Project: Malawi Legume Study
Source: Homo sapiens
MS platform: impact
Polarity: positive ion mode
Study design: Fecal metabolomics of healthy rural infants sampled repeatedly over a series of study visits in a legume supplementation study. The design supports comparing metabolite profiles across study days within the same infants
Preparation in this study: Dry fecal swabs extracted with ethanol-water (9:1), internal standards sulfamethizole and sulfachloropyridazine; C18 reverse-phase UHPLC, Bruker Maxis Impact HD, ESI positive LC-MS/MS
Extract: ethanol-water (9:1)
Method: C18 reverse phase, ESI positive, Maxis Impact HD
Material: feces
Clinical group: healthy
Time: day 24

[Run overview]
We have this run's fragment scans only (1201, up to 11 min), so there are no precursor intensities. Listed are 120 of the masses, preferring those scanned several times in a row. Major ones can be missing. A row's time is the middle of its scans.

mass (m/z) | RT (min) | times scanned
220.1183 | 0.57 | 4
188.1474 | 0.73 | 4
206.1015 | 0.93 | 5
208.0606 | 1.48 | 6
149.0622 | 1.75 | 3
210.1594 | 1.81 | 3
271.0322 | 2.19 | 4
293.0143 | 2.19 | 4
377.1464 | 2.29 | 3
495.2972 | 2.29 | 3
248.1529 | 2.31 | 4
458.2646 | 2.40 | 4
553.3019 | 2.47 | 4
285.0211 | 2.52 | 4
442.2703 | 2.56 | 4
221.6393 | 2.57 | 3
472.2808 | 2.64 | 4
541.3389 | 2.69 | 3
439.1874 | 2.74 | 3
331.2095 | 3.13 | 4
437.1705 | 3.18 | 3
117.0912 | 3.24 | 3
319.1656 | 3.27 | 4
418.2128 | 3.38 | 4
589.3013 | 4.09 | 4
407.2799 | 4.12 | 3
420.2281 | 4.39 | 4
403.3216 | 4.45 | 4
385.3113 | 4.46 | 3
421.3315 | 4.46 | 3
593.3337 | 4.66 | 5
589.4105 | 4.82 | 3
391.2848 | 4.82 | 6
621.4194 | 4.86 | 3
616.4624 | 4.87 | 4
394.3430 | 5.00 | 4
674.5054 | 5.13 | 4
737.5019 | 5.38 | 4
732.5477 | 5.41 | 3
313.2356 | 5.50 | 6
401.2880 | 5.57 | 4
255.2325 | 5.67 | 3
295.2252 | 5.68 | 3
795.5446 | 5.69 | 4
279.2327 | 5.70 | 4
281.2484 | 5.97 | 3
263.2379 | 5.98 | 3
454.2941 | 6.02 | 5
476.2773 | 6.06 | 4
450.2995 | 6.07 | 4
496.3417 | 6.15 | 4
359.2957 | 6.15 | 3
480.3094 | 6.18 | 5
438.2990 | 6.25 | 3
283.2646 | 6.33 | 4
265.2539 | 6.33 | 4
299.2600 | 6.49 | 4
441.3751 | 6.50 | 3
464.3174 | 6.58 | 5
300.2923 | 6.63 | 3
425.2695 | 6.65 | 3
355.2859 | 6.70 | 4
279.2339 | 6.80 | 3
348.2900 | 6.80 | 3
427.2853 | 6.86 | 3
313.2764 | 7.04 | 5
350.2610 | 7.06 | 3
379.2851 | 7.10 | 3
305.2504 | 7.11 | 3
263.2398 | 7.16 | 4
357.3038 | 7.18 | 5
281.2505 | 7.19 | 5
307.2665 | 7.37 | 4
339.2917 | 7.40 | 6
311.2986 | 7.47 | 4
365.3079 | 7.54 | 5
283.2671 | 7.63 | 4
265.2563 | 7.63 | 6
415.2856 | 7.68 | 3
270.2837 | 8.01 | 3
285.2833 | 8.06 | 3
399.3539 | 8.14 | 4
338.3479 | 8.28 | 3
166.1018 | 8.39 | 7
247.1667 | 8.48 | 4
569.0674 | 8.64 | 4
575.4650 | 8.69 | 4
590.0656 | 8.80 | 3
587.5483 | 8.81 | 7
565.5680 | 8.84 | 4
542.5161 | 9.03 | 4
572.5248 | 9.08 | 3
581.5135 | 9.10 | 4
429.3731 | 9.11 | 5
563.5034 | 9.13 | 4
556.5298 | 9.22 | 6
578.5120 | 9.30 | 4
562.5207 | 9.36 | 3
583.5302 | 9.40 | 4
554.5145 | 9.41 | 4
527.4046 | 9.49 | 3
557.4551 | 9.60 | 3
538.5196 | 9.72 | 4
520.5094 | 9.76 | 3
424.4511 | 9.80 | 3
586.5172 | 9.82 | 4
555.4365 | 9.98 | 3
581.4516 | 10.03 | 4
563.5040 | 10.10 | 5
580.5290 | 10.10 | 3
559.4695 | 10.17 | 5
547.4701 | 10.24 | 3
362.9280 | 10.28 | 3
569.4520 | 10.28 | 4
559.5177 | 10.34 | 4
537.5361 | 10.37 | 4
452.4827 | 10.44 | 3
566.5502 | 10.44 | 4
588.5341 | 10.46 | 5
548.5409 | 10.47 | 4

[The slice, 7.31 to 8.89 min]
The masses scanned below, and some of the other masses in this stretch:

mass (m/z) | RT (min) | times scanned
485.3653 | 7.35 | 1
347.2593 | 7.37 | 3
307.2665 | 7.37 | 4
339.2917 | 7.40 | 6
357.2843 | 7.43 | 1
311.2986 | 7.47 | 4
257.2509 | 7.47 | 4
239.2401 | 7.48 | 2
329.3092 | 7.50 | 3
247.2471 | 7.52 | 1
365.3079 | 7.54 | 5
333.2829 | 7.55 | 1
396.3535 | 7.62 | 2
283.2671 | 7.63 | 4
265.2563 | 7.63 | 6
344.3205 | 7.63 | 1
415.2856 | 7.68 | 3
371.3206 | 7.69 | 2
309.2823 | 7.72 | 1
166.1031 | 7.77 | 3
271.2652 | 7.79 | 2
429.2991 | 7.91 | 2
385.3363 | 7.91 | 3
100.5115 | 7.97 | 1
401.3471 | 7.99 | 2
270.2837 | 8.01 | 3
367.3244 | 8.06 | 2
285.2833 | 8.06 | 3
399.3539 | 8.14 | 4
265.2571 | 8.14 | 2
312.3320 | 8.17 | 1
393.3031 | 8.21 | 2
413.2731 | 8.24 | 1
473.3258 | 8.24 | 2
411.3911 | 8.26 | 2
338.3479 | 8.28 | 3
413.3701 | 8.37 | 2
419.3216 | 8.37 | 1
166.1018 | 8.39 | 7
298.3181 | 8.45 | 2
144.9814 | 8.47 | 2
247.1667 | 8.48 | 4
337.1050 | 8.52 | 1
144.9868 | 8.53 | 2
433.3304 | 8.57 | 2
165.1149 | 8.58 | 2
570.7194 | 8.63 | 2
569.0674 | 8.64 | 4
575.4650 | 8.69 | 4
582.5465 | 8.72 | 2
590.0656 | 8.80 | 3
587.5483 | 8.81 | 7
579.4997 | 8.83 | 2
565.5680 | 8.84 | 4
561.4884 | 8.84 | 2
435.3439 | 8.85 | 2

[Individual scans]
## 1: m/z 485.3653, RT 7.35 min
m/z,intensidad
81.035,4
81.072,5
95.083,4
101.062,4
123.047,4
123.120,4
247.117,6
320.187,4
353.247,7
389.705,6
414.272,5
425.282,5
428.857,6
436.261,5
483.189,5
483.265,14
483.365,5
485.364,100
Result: Best ion formula, uncertain: C31H49O4+. This scan alone may not settle the call.

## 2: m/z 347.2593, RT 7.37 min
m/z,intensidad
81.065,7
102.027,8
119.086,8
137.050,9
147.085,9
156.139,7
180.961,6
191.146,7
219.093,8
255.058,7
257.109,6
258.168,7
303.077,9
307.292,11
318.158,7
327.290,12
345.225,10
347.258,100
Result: Best ion formula, uncertain: C22H35O3+. This scan alone may not settle the call.

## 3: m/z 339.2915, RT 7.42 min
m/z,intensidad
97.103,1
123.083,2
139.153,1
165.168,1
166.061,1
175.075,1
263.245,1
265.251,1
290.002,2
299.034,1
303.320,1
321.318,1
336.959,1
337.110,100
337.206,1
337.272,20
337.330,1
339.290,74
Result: Best ion formula, uncertain: C21H39O3+. This scan alone may not settle the call.

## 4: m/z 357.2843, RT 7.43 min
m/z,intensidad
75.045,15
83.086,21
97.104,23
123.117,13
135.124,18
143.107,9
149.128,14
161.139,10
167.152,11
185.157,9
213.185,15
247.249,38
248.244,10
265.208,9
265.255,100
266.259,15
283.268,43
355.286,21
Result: Fragments with one fitting formula: 161.139 C6H17N4O+, 149.128 C6H17N2O2+, 123.117 C9H15+, 83.086 C6H11+, 75.045 C3H7O2+. Formula: undetermined. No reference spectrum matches.

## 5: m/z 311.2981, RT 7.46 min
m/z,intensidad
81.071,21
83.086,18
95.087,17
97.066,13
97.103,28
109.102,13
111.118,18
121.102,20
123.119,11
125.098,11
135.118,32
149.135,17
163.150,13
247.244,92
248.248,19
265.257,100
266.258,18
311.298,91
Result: Precursor loses C2H6O to 265.257. Fragments with one fitting formula: 111.118 C8H15+, 109.102 C8H13+, 95.087 C7H11+, 83.086 C6H11+, 81.071 C6H9+. Formula: undetermined. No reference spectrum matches.

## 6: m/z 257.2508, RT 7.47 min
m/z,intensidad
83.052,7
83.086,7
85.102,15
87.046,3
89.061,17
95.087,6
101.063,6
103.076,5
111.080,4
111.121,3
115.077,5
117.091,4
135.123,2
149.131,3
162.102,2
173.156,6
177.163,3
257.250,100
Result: Fragments with one fitting formula: 115.077 C6H11O2+, 89.061 C4H9O2+. Commonly read as 89.061 (polyethylene glycol unit), though other structures fit. Formula: undetermined. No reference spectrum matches.

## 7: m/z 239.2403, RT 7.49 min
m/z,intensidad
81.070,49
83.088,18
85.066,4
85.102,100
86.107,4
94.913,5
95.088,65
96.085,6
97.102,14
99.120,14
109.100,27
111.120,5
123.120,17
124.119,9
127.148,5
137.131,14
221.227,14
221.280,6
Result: Formula: undetermined. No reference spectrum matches.

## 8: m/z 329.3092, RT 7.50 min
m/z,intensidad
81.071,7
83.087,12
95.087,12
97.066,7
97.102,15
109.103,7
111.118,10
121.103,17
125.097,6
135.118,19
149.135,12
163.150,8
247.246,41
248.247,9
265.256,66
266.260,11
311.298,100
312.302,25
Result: Precursor loses H2O to 311.298. Fragments with one fitting formula: 111.118 C8H15+, 109.103 C8H13+, 97.102 C7H13+, 97.066 C6H9O+, 83.087 C6H11+. Formula: undetermined. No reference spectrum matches.

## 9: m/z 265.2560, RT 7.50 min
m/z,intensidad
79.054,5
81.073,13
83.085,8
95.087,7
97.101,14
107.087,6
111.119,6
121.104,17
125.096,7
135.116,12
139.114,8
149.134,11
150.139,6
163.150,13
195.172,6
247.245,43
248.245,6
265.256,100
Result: Precursor loses H2O to 247.245. Fragments with one fitting formula: 149.134 C11H17+, 95.087 C7H11+. Formula: undetermined. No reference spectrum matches.

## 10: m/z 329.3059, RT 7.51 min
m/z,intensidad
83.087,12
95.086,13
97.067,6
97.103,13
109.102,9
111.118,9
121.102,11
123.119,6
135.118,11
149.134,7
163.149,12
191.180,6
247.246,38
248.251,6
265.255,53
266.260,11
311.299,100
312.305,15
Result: C20H41O3+; most likely C20H40O3 as [M+H]+. No structure assigned.

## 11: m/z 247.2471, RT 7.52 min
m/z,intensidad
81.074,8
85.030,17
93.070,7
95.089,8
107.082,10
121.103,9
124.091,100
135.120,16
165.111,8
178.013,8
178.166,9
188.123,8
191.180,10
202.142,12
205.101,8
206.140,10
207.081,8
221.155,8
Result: Formula: undetermined. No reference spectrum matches.

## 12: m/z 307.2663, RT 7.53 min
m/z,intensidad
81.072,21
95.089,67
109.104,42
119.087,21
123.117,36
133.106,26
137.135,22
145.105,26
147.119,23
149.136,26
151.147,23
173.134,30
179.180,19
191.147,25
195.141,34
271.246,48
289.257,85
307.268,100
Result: Precursor loses H2O to 289.257, 2 H2O to 271.246. Fragments with one fitting formula: 147.119 C11H15+. Formula: undetermined. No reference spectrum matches.

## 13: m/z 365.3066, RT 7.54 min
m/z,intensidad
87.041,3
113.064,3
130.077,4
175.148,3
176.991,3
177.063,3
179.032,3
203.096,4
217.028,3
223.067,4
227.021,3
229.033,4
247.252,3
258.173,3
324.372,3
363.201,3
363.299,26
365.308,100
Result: Best ion formula, uncertain: C23H41O3+. This scan alone may not settle the call.

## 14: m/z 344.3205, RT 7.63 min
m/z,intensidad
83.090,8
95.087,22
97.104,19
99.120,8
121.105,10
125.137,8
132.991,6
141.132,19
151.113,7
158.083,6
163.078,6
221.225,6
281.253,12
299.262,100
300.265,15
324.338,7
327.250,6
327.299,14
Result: Precursor loses C2H7N to 299.262. Fragments with one fitting formula: 95.087 C7H11+. Formula: undetermined. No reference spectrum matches.

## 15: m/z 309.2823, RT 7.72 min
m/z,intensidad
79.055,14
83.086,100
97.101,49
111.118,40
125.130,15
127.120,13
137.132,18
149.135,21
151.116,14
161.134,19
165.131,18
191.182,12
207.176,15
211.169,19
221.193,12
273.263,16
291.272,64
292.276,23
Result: Precursor loses H2O to 291.272, 2 H2O to 273.263. Fragments with one fitting formula: 97.101 C7H13+, 83.086 C6H11+, 79.055 C6H7+. Formula: undetermined. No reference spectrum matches.

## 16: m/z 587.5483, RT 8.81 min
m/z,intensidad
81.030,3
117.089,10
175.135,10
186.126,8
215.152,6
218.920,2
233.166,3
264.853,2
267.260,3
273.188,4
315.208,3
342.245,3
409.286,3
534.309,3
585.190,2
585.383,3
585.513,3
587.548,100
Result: Best ion formula, uncertain: C36H72N2NaO2+. This ion alone may not settle the call.

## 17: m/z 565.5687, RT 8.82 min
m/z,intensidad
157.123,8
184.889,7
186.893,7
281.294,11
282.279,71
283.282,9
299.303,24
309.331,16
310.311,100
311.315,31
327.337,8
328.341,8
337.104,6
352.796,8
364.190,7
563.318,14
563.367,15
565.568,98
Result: Best ion formula, uncertain: C36H73N2O2+.
Chance of each structure for C36H72N2O2 [M+H]+: N-[2-(hexadecanoylamino)ethyl]octadecanamide, CCCCCCCCCCCCCCCCCC(=O)NCCNC(=O)CCCCCCCCCCCCCCC, p=0.22; N-[4-(hexadecanoylamino)butyl]hexadecanamide, CCCCCCCCCCCCCCCC(=O)NCCCCNC(=O)CCCCCCCCCCCCCCC, p=0.10; not listed, p=0.68

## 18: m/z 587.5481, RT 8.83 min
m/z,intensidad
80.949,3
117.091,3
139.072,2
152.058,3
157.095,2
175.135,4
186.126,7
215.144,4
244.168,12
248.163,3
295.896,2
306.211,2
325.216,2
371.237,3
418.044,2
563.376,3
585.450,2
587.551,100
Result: Best ion formula, uncertain: C36H72N2NaO2+. This ion alone may not settle the call.

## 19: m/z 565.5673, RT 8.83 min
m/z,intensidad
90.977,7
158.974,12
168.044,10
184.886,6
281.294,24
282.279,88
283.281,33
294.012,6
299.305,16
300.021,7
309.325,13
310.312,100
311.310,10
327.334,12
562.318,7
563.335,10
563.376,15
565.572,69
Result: Best ion formula, uncertain: C36H73N2O2+.
Chance of each structure for C36H72N2O2 [M+H]+: N-[2-(hexadecanoylamino)ethyl]octadecanamide, CCCCCCCCCCCCCCCCCC(=O)NCCNC(=O)CCCCCCCCCCCCCCC, p=0.32; N-[4-(hexadecanoylamino)butyl]hexadecanamide, CCCCCCCCCCCCCCCC(=O)NCCCCNC(=O)CCCCCCCCCCCCCCC, p=0.11; not listed, p=0.57

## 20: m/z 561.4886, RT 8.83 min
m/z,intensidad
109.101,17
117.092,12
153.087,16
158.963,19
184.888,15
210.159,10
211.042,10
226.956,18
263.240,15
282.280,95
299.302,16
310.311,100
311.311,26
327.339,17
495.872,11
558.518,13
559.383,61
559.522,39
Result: Best ion formula, uncertain: C36H65O4+. This scan alone may not settle the call. Much of the strong signal is not assigned to this ion.

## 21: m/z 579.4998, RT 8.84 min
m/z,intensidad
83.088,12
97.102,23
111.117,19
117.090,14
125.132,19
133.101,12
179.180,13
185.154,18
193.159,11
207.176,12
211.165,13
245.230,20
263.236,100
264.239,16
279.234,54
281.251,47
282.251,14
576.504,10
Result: C36H67O5+; most likely C36H66O5 as [M+H]+. No structure assigned. Class: Fatty Acyls.
Chance of each structure for C36H66O5 [M+H]+: CCCCCCC(O)CC=CCCCCCCCC(=O)OC(CC=CCCCCCCCC(=O)O)CCCCCC, p=0.22; CCCCCC=CCC(CCCCCCCCC(=O)O)OC(CC=CCCCCC)CCCCCCCCC(=O)O, p=0.05; 10-[(Z)-10-hydroxyoctadec-12-enoyl]oxyoctadec-12-enoic acid, CCCCCC=CCC(O)CCCCCCCCC(=O)OC(CC=CCCCCC)CCCCCCCCC(=O)O, p=0.05; CCCCCCC(CC=CCCCCCCCC(=O)O)OC(CC=CCCCCCCCC(=O)O)CCCCCC, p=0.04; not listed, p=0.64

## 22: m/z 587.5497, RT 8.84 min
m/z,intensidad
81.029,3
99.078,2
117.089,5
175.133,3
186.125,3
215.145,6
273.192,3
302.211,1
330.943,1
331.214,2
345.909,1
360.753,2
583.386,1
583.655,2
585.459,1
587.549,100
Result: Best ion formula, uncertain: C36H72N2NaO2+. This ion alone may not settle the call.

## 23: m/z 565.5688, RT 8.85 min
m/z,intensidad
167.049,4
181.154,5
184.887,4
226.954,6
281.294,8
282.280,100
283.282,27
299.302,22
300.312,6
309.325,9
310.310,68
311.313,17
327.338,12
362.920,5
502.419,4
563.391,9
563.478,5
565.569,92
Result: [M+H]+ of C36H72N2O2; probably N-[2-(hexadecanoylamino)ethyl]octadecanamide, CCCCCCCCCCCCCCCCCC(=O)NCCNC(=O)CCCCCCCCCCCCCCC or a near isomer. Class: Fatty Acyls. This scan alone may not settle the call.

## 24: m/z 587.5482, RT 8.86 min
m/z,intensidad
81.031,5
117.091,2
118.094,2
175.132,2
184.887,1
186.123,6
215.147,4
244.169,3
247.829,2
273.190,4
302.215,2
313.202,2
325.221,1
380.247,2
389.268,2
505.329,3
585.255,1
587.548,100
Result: Appears at about the same time as scan 23, and together they fit one molecule, C36H72N2O2, as [M+H]+ there and [M+Na]+ here. That would make the ion C36H72N2NaO2+.

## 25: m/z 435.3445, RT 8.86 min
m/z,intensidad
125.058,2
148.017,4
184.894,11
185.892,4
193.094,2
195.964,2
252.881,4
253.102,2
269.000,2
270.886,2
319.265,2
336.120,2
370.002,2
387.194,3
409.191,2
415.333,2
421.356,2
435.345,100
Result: Best ion formula, uncertain: C25H48NaO4+. This ion alone may not settle the call.

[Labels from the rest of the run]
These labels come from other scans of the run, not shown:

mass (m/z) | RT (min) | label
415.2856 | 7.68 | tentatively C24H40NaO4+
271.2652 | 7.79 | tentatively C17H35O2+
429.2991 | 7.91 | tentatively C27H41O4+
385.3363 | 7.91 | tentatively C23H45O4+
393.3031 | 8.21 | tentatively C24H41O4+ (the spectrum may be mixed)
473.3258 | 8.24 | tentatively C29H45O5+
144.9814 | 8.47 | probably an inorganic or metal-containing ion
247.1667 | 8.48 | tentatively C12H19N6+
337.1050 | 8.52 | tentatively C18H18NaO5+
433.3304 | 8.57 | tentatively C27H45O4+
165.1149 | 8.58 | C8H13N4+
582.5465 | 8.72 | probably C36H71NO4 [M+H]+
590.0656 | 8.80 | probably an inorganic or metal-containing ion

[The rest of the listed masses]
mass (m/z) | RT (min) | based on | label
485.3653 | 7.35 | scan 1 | tentatively C31H49O4+
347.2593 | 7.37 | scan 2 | tentatively C22H35O3+
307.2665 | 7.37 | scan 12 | not assigned
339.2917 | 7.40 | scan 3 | tentatively C21H39O3+
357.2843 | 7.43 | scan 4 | not assigned
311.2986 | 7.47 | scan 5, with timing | probably [M+H-H2O]+ of the molecule that gives 329.3092 (C20H40O3)
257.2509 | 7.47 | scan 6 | not assigned
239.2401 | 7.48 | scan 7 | not assigned
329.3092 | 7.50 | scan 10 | probably C20H40O3 [M+H]+
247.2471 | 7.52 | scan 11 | not assigned
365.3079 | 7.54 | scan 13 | tentatively C23H41O3+
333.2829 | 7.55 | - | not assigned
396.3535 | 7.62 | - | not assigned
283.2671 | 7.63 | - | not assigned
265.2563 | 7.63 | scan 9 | not assigned
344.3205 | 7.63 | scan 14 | not assigned
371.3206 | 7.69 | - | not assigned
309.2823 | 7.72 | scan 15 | not assigned
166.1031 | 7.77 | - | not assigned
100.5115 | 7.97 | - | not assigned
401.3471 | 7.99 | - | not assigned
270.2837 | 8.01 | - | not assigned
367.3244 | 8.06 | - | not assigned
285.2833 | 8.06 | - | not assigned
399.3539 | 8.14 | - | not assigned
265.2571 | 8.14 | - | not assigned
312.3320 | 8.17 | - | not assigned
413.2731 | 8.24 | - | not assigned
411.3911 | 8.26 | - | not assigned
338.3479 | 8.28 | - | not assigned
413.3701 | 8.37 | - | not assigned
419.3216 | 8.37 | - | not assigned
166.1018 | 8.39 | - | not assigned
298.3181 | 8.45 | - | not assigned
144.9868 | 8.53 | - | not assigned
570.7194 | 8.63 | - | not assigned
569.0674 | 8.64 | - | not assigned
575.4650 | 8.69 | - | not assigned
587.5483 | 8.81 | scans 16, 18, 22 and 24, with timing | probably [M+Na]+ of the molecule that gives 565.5680 (likely N-[2-(hexadecanoylamino)ethyl]octadecanamide or an isomer), usually a lab contaminant
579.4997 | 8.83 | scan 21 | probably C36H66O5 [M+H]+
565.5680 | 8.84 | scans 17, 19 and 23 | likely N-[2-(hexadecanoylamino)ethyl]octadecanamide or an isomer, C36H72N2O2 [M+H]+, usually a lab contaminant
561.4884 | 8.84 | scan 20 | tentatively C36H65O4+ (the spectrum may be mixed)
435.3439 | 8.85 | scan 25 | tentatively C25H48NaO4+

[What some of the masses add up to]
- At 7.50 min, 2 masses probably come from one molecule, C20H40O3: 329.3092 [M+H]+ and 311.2986 [M+H-H2O]+.
- At 8.84 min, 2 masses probably come from one molecule, likely N-[2-(hexadecanoylamino)ethyl]octadecanamide or an isomer (C36H72N2O2), usually a lab contaminant: 565.5680 [M+H]+ and 587.5483 [M+Na]+.